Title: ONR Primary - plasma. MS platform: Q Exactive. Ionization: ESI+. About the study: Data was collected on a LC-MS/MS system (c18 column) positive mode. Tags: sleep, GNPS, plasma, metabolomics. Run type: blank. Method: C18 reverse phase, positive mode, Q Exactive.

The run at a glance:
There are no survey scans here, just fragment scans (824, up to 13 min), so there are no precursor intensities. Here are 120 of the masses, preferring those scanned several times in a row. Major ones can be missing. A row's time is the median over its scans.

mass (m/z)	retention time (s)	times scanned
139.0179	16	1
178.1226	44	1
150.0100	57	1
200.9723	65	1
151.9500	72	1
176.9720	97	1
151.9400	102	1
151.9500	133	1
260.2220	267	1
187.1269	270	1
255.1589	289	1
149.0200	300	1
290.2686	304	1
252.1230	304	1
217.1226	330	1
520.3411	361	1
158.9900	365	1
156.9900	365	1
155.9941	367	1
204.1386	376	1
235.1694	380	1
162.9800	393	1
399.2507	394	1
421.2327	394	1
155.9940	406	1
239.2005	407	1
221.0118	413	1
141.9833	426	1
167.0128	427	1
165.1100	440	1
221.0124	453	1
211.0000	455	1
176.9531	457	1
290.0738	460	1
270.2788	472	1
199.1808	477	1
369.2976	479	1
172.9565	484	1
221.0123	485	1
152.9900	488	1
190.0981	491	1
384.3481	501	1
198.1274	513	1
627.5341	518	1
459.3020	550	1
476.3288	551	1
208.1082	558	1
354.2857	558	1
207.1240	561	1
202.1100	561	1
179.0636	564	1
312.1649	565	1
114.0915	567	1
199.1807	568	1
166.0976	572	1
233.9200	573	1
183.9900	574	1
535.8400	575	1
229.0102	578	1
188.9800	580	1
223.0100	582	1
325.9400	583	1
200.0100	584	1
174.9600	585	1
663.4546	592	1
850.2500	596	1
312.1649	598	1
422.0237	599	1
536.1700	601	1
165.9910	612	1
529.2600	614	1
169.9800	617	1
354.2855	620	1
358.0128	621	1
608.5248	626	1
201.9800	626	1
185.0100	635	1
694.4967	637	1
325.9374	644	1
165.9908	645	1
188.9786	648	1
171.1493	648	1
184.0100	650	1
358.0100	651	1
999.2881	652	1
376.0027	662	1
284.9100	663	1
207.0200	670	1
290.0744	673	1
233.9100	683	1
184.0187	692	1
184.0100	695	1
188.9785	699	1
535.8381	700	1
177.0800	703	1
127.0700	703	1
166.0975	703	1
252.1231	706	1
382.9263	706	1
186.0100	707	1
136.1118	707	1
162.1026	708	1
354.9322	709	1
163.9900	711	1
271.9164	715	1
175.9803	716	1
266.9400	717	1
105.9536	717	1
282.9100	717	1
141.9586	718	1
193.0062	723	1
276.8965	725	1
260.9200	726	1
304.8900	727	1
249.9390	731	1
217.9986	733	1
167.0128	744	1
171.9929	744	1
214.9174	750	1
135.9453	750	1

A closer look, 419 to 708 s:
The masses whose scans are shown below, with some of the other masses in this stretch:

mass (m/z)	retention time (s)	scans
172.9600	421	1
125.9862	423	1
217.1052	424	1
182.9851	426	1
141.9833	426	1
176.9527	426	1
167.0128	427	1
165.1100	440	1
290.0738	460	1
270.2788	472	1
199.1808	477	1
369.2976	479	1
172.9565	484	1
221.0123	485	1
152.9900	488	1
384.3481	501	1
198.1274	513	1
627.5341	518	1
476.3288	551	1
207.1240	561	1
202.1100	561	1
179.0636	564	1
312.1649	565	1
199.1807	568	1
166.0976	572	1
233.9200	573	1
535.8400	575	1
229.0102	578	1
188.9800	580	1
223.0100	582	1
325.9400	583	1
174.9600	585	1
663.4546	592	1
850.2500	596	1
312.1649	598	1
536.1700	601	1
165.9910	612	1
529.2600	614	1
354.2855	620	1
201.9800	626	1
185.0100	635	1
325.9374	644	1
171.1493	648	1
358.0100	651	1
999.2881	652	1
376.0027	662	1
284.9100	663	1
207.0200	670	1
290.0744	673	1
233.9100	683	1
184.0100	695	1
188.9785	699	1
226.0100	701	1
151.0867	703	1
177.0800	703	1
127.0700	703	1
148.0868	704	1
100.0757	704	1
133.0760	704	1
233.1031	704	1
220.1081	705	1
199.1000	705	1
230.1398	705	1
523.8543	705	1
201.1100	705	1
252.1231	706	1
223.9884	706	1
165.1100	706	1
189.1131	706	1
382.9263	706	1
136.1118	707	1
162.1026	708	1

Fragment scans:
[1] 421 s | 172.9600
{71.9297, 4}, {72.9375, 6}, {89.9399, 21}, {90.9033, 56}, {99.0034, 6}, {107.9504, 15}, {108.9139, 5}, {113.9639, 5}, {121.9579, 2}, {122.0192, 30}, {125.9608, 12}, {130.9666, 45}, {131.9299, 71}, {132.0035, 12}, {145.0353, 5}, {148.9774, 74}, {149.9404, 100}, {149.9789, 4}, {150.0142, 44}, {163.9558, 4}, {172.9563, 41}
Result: Likely inorganic or metal-containing ion.

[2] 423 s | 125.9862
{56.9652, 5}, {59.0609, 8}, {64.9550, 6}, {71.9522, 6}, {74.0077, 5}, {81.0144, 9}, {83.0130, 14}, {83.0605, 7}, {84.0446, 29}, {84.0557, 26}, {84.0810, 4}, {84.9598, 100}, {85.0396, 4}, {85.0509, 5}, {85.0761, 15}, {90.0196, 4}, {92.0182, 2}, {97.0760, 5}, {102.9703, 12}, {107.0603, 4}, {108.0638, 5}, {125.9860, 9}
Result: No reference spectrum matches. No confident formula.

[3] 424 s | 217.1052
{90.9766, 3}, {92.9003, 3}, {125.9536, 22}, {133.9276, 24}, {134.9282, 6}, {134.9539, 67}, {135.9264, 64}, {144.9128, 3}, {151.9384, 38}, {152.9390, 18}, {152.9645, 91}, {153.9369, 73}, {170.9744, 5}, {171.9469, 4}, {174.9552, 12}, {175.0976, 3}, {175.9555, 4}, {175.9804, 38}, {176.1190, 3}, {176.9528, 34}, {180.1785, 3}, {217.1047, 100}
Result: Likely inorganic or metal-containing ion.

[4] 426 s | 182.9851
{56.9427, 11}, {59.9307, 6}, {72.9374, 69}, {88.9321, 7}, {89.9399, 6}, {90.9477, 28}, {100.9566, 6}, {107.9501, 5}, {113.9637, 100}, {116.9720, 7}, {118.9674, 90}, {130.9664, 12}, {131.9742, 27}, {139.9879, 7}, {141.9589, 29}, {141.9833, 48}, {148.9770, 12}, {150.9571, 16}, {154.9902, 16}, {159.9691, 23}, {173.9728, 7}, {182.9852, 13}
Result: Likely inorganic or metal-containing ion.

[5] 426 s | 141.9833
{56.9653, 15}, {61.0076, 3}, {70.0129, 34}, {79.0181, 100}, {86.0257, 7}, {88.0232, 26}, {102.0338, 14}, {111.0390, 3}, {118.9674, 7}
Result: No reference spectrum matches. No confident formula.

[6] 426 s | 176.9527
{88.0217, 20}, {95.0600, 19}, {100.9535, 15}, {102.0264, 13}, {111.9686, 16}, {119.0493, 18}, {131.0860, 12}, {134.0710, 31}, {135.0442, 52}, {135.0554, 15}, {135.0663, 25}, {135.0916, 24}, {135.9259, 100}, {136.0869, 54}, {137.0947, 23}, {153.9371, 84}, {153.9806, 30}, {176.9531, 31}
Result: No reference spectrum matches. No confident formula.

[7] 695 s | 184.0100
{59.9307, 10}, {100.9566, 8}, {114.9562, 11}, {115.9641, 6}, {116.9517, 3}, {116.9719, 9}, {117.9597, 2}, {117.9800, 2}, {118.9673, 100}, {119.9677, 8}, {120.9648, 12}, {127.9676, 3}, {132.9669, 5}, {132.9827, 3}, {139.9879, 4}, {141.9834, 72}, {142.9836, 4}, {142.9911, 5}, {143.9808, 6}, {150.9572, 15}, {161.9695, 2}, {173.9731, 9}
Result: Likely inorganic or metal-containing ion.

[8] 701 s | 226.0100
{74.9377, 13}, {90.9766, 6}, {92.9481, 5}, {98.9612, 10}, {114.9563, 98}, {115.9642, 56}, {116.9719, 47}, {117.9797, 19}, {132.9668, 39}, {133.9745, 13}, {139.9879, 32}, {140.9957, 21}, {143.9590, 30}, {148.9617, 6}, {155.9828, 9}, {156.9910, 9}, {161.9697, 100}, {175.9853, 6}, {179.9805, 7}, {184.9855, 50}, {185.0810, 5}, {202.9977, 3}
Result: Likely inorganic or metal-containing ion.

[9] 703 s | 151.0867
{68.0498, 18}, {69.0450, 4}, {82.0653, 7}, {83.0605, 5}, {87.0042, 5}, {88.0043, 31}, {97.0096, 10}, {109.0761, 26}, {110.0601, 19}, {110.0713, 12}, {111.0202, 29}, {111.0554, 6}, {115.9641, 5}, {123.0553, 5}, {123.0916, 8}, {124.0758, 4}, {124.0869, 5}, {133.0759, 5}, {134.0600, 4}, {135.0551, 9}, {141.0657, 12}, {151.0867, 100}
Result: Composition C8H11N2O+; not identified further.
Annotated peaks: 68.0498: C4H6N+ (C4H5NO lost); 69.0450: C3H5N2+ (C5H6O lost); 82.0653: C5H8N+ (C3H3NO lost); 83.0605: C4H7N2+ (C4H4O lost); 109.0761: C6H9N2+ (C2H2O lost); 110.0601: C6H8NO+ (C2H3N lost); 111.0554: C5H7N2O+ (C3H4 lost); 123.0553: C6H7N2O+ (C2H4 lost); 123.0916: C7H11N2+ (CO lost); 124.0758: C7H10NO+ (HCN lost); 133.0759: C8H9N2+ (H2O lost); 134.0600: C8H8NO+ (NH3 lost); 135.0551: C7H7N2O+ (CH4 lost); 151.0867: C8H11N2O+ precursor

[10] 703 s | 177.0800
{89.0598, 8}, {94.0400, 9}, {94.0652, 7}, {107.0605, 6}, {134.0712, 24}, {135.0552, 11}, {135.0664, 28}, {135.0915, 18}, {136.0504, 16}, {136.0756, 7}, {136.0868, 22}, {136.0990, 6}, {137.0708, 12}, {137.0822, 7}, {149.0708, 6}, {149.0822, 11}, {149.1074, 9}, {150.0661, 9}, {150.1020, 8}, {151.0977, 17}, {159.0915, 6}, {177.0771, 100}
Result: Best ion formula, uncertain: C8H9N4O+.
Annotated peaks: 94.0400: C4H4N3+ (C4H5NO lost); 94.0652: C6H8N+ (C2HN3O lost); 107.0605: C6H7N2+ (C2H2N2O lost); 134.0712: C7H8N3+ (HNCO lost); 135.0552: C7H7N2O+ (CH2N2 lost); 135.0664: C6H7N4+ (C2H2O lost); 136.0504: C6H6N3O+ (C2H3N lost); 137.0708: C7H9N2O+ (CN2 lost); 149.0822: C7H9N4+ (CO lost); 150.0661: C7H8N3O+ (HCN lost); 177.0771: C8H9N4O+ precursor

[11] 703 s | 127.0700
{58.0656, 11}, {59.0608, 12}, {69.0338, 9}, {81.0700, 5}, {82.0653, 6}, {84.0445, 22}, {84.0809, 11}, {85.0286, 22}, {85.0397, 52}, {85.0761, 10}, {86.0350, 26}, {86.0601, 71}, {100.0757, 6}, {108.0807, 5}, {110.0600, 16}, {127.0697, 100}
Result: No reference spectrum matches. No confident formula.

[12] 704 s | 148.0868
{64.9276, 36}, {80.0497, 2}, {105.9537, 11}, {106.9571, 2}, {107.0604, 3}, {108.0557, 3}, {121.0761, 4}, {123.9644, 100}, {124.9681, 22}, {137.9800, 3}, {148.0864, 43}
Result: Best ion formula, uncertain: C8H10N3+. This scan alone may not settle the call. Much of the strong signal is not assigned to this ion.

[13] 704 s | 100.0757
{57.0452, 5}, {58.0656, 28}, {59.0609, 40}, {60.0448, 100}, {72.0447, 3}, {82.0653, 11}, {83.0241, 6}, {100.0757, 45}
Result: Likely formula C5H9NO ([M+H]+, ion C5H10NO+).
Candidates for C5H9NO [M+H]+, with the chance of each: N-[(Z)-prop-1-enyl]acetamide, CC=CNC(C)=O 7%; N-prop-1-en-2-ylacetamide, C=C(C)NC(C)=O 5%; something else 88%
Annotated peaks: 58.0656: C3H8N+ (C2H2O lost); 60.0448: C2H6NO+ (C3H4 lost); 82.0653: C5H8N+ (H2O lost); 100.0757: C5H10NO+ precursor

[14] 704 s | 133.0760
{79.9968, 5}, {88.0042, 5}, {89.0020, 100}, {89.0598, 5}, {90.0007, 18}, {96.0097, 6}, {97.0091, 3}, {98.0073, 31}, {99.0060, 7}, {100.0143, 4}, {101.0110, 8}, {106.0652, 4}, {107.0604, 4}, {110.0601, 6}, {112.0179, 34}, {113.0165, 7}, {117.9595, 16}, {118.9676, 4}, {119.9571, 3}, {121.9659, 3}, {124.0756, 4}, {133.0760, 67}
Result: Composition C8H9N2+; not identified further. May be an in-source fragment. Much of the strong signal is not assigned to this ion.

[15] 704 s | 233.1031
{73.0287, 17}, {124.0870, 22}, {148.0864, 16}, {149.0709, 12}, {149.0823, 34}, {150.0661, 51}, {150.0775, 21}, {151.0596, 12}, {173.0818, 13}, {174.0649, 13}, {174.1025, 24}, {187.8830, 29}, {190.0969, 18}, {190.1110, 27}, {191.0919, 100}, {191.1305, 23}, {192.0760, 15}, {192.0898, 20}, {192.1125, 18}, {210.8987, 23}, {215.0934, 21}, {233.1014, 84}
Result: Best ion formula, uncertain: C11H13N4O2+.
Annotated peaks: 73.0287: C3H5O2+; 124.0870: C6H10N3+; 148.0864: C8H10N3+ (C3H3NO2 lost); 149.0709: C8H9N2O+ (C3H4N2O lost); 149.0823: C7H9N4+ (C4H4O2 lost); 150.0661: C7H8N3O+ (C4H5NO lost); 173.0818: C9H9N4+ (C2H4O2 lost); 174.0649: C9H8N3O+ (C2H5NO lost); 174.1025: C10H12N3+ (CHNO2 lost); 190.0969: C10H12N3O+ (HNCO lost); 191.0919: C9H11N4O+ (C2H2O lost); 192.0760: C9H10N3O2+ (C2H3N lost); 192.0898: C10H12N2O2+•; 215.0934: C11H11N4O+ (H2O lost); 233.1014: C11H13N4O2+ precursor

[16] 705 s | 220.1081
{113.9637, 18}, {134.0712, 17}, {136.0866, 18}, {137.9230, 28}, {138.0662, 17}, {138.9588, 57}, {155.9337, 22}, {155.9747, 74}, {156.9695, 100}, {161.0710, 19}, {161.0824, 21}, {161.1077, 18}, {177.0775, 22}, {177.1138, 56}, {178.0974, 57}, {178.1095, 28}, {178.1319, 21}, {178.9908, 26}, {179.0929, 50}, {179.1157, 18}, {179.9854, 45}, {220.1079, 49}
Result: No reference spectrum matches. No confident formula. Neutral losses: C2H2O to 178.0974.

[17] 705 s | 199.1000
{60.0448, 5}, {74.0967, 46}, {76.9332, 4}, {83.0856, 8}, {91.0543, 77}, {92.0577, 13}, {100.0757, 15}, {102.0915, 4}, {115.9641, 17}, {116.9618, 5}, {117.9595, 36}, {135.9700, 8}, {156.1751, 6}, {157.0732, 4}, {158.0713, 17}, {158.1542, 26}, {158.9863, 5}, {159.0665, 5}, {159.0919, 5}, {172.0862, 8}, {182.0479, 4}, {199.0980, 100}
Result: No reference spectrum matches. No confident formula.

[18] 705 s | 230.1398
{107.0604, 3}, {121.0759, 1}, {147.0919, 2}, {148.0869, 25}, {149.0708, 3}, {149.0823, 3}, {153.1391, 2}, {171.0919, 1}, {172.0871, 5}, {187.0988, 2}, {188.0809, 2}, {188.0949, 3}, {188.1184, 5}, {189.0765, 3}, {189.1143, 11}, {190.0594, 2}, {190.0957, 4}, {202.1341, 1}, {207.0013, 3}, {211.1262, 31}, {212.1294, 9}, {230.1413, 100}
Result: Composition C12H16N5+; not identified further.
Annotated peaks: 107.0604: C6H7N2+; 121.0759: C7H9N2+; 147.0919: C9H11N2+ (C3H5N3 lost); 148.0869: C8H10N3+ (C4H6N2 lost); 149.0823: C7H9N4+ (C5H7N lost); 171.0919: C11H11N2+ (CH5N3 lost); 172.0871: C10H10N3+ (C2H6N2 lost); 187.0988: C10H11N4+ (C2H5N lost); 188.1184: C11H14N3+ (CH2N2 lost); 189.1143: C10H13N4+ (C2H3N lost); 230.1413: C12H16N5+ precursor

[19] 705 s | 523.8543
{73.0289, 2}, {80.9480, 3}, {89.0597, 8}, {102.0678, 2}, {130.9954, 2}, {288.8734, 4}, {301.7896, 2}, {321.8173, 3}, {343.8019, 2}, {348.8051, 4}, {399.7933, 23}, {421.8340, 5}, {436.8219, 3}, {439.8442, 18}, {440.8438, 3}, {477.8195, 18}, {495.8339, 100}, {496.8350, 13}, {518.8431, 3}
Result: Likely inorganic or metal-containing ion.

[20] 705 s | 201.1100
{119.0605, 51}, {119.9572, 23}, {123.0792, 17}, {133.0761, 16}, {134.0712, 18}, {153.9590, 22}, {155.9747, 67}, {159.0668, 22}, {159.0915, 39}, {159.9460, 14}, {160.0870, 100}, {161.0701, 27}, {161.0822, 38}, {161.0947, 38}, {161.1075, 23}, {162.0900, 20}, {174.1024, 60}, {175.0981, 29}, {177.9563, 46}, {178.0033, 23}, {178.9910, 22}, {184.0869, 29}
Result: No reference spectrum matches. No confident formula.

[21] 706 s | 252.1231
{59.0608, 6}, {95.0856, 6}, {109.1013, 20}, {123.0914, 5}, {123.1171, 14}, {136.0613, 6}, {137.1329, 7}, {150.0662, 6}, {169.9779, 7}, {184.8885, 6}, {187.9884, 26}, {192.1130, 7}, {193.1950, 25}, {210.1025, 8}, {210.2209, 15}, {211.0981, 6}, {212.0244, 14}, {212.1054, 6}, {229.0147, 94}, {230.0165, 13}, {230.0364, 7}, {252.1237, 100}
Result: Composition C12H15N5Na+; not identified further. Another ion of the same compound would help confirm this.

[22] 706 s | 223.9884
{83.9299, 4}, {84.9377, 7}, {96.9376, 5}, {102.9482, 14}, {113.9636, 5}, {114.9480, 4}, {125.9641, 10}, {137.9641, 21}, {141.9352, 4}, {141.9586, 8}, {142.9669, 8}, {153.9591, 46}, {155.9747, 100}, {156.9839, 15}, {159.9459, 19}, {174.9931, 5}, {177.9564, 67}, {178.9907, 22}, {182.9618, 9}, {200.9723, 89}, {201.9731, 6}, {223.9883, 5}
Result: Likely inorganic or metal-containing ion.

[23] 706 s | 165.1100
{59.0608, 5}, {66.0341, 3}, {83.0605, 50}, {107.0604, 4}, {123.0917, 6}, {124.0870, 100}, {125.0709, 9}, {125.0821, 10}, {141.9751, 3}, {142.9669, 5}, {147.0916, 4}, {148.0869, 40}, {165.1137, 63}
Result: The ion at 83.0605 would be the monomer if this is a proton-bound dimer. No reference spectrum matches. No confident formula.

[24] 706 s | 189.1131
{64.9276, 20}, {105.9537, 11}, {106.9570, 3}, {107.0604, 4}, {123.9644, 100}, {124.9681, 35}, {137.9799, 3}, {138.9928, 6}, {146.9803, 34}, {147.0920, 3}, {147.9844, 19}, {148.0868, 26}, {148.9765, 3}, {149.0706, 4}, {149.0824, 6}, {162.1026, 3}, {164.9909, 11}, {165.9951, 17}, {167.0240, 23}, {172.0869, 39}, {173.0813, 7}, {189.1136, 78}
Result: Composition C10H13N4+; not identified further. This scan alone may not settle the call. Much of the strong signal is not assigned to this ion.

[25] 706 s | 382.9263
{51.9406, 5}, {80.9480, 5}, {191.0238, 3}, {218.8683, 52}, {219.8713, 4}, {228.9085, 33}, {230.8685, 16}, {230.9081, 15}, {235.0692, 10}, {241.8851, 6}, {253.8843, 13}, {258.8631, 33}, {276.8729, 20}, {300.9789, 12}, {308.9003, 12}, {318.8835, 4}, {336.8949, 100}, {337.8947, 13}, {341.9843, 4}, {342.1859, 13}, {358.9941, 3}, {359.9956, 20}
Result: Likely inorganic or metal-containing ion.

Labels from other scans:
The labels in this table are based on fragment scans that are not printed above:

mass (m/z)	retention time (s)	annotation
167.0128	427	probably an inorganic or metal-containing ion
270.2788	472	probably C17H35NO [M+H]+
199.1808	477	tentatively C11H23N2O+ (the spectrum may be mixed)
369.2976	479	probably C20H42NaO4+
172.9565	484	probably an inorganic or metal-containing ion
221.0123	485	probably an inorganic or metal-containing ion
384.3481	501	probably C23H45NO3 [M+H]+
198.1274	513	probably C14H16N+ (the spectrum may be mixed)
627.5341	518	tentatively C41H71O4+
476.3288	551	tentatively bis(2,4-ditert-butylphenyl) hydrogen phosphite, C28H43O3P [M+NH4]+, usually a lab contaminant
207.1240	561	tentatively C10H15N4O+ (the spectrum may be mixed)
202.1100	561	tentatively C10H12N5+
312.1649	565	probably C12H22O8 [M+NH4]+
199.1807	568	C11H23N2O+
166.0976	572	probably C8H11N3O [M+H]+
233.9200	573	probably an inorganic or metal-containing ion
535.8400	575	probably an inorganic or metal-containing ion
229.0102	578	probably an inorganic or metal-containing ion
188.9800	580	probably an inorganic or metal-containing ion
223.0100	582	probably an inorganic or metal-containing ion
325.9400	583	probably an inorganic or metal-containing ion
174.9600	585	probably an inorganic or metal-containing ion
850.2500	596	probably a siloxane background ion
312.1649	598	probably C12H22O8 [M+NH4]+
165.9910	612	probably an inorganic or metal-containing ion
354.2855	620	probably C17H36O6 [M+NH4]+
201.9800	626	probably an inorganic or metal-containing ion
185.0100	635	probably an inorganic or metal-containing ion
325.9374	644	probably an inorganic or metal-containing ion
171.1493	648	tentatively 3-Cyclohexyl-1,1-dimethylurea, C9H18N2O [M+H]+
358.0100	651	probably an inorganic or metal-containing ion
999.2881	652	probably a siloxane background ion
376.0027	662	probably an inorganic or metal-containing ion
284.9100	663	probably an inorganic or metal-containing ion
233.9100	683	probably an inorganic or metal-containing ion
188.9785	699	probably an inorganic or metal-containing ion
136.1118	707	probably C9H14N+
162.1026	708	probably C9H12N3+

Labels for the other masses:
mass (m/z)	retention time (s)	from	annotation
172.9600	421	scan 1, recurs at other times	probably an inorganic or metal-containing ion (perhaps background, or a peak's tail)
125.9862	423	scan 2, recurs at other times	unknown (perhaps background, or a peak's tail)
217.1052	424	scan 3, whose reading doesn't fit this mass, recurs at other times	unknown (perhaps background, or a peak's tail)
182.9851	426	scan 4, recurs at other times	probably an inorganic or metal-containing ion (perhaps background, or a peak's tail)
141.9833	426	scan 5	unknown
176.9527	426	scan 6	unknown
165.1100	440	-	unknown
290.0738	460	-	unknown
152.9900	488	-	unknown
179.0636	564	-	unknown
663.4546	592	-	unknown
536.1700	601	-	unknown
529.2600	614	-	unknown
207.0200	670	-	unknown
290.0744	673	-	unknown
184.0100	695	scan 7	probably an inorganic or metal-containing ion
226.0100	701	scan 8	probably an inorganic or metal-containing ion
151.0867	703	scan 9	C8H11N2O+
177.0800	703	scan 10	tentatively C8H9N4O+
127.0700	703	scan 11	unknown
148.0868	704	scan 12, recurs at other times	tentatively C8H10N3+ (the spectrum may be mixed) (perhaps background, or a peak's tail)
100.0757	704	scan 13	probably C5H9NO [M+H]+
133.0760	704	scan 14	probably C8H9N2+ (the spectrum may be mixed)
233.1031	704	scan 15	tentatively C11H13N4O2+
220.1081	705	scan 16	unknown
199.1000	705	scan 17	unknown
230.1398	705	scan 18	C12H16N5+
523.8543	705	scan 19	probably an inorganic or metal-containing ion
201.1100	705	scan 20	unknown
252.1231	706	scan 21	probably C12H15N5Na+
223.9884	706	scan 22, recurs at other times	probably an inorganic or metal-containing ion (perhaps background, or a peak's tail)
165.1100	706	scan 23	unknown
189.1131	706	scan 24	probably C10H13N4+ (the spectrum may be mixed)
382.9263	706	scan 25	probably an inorganic or metal-containing ion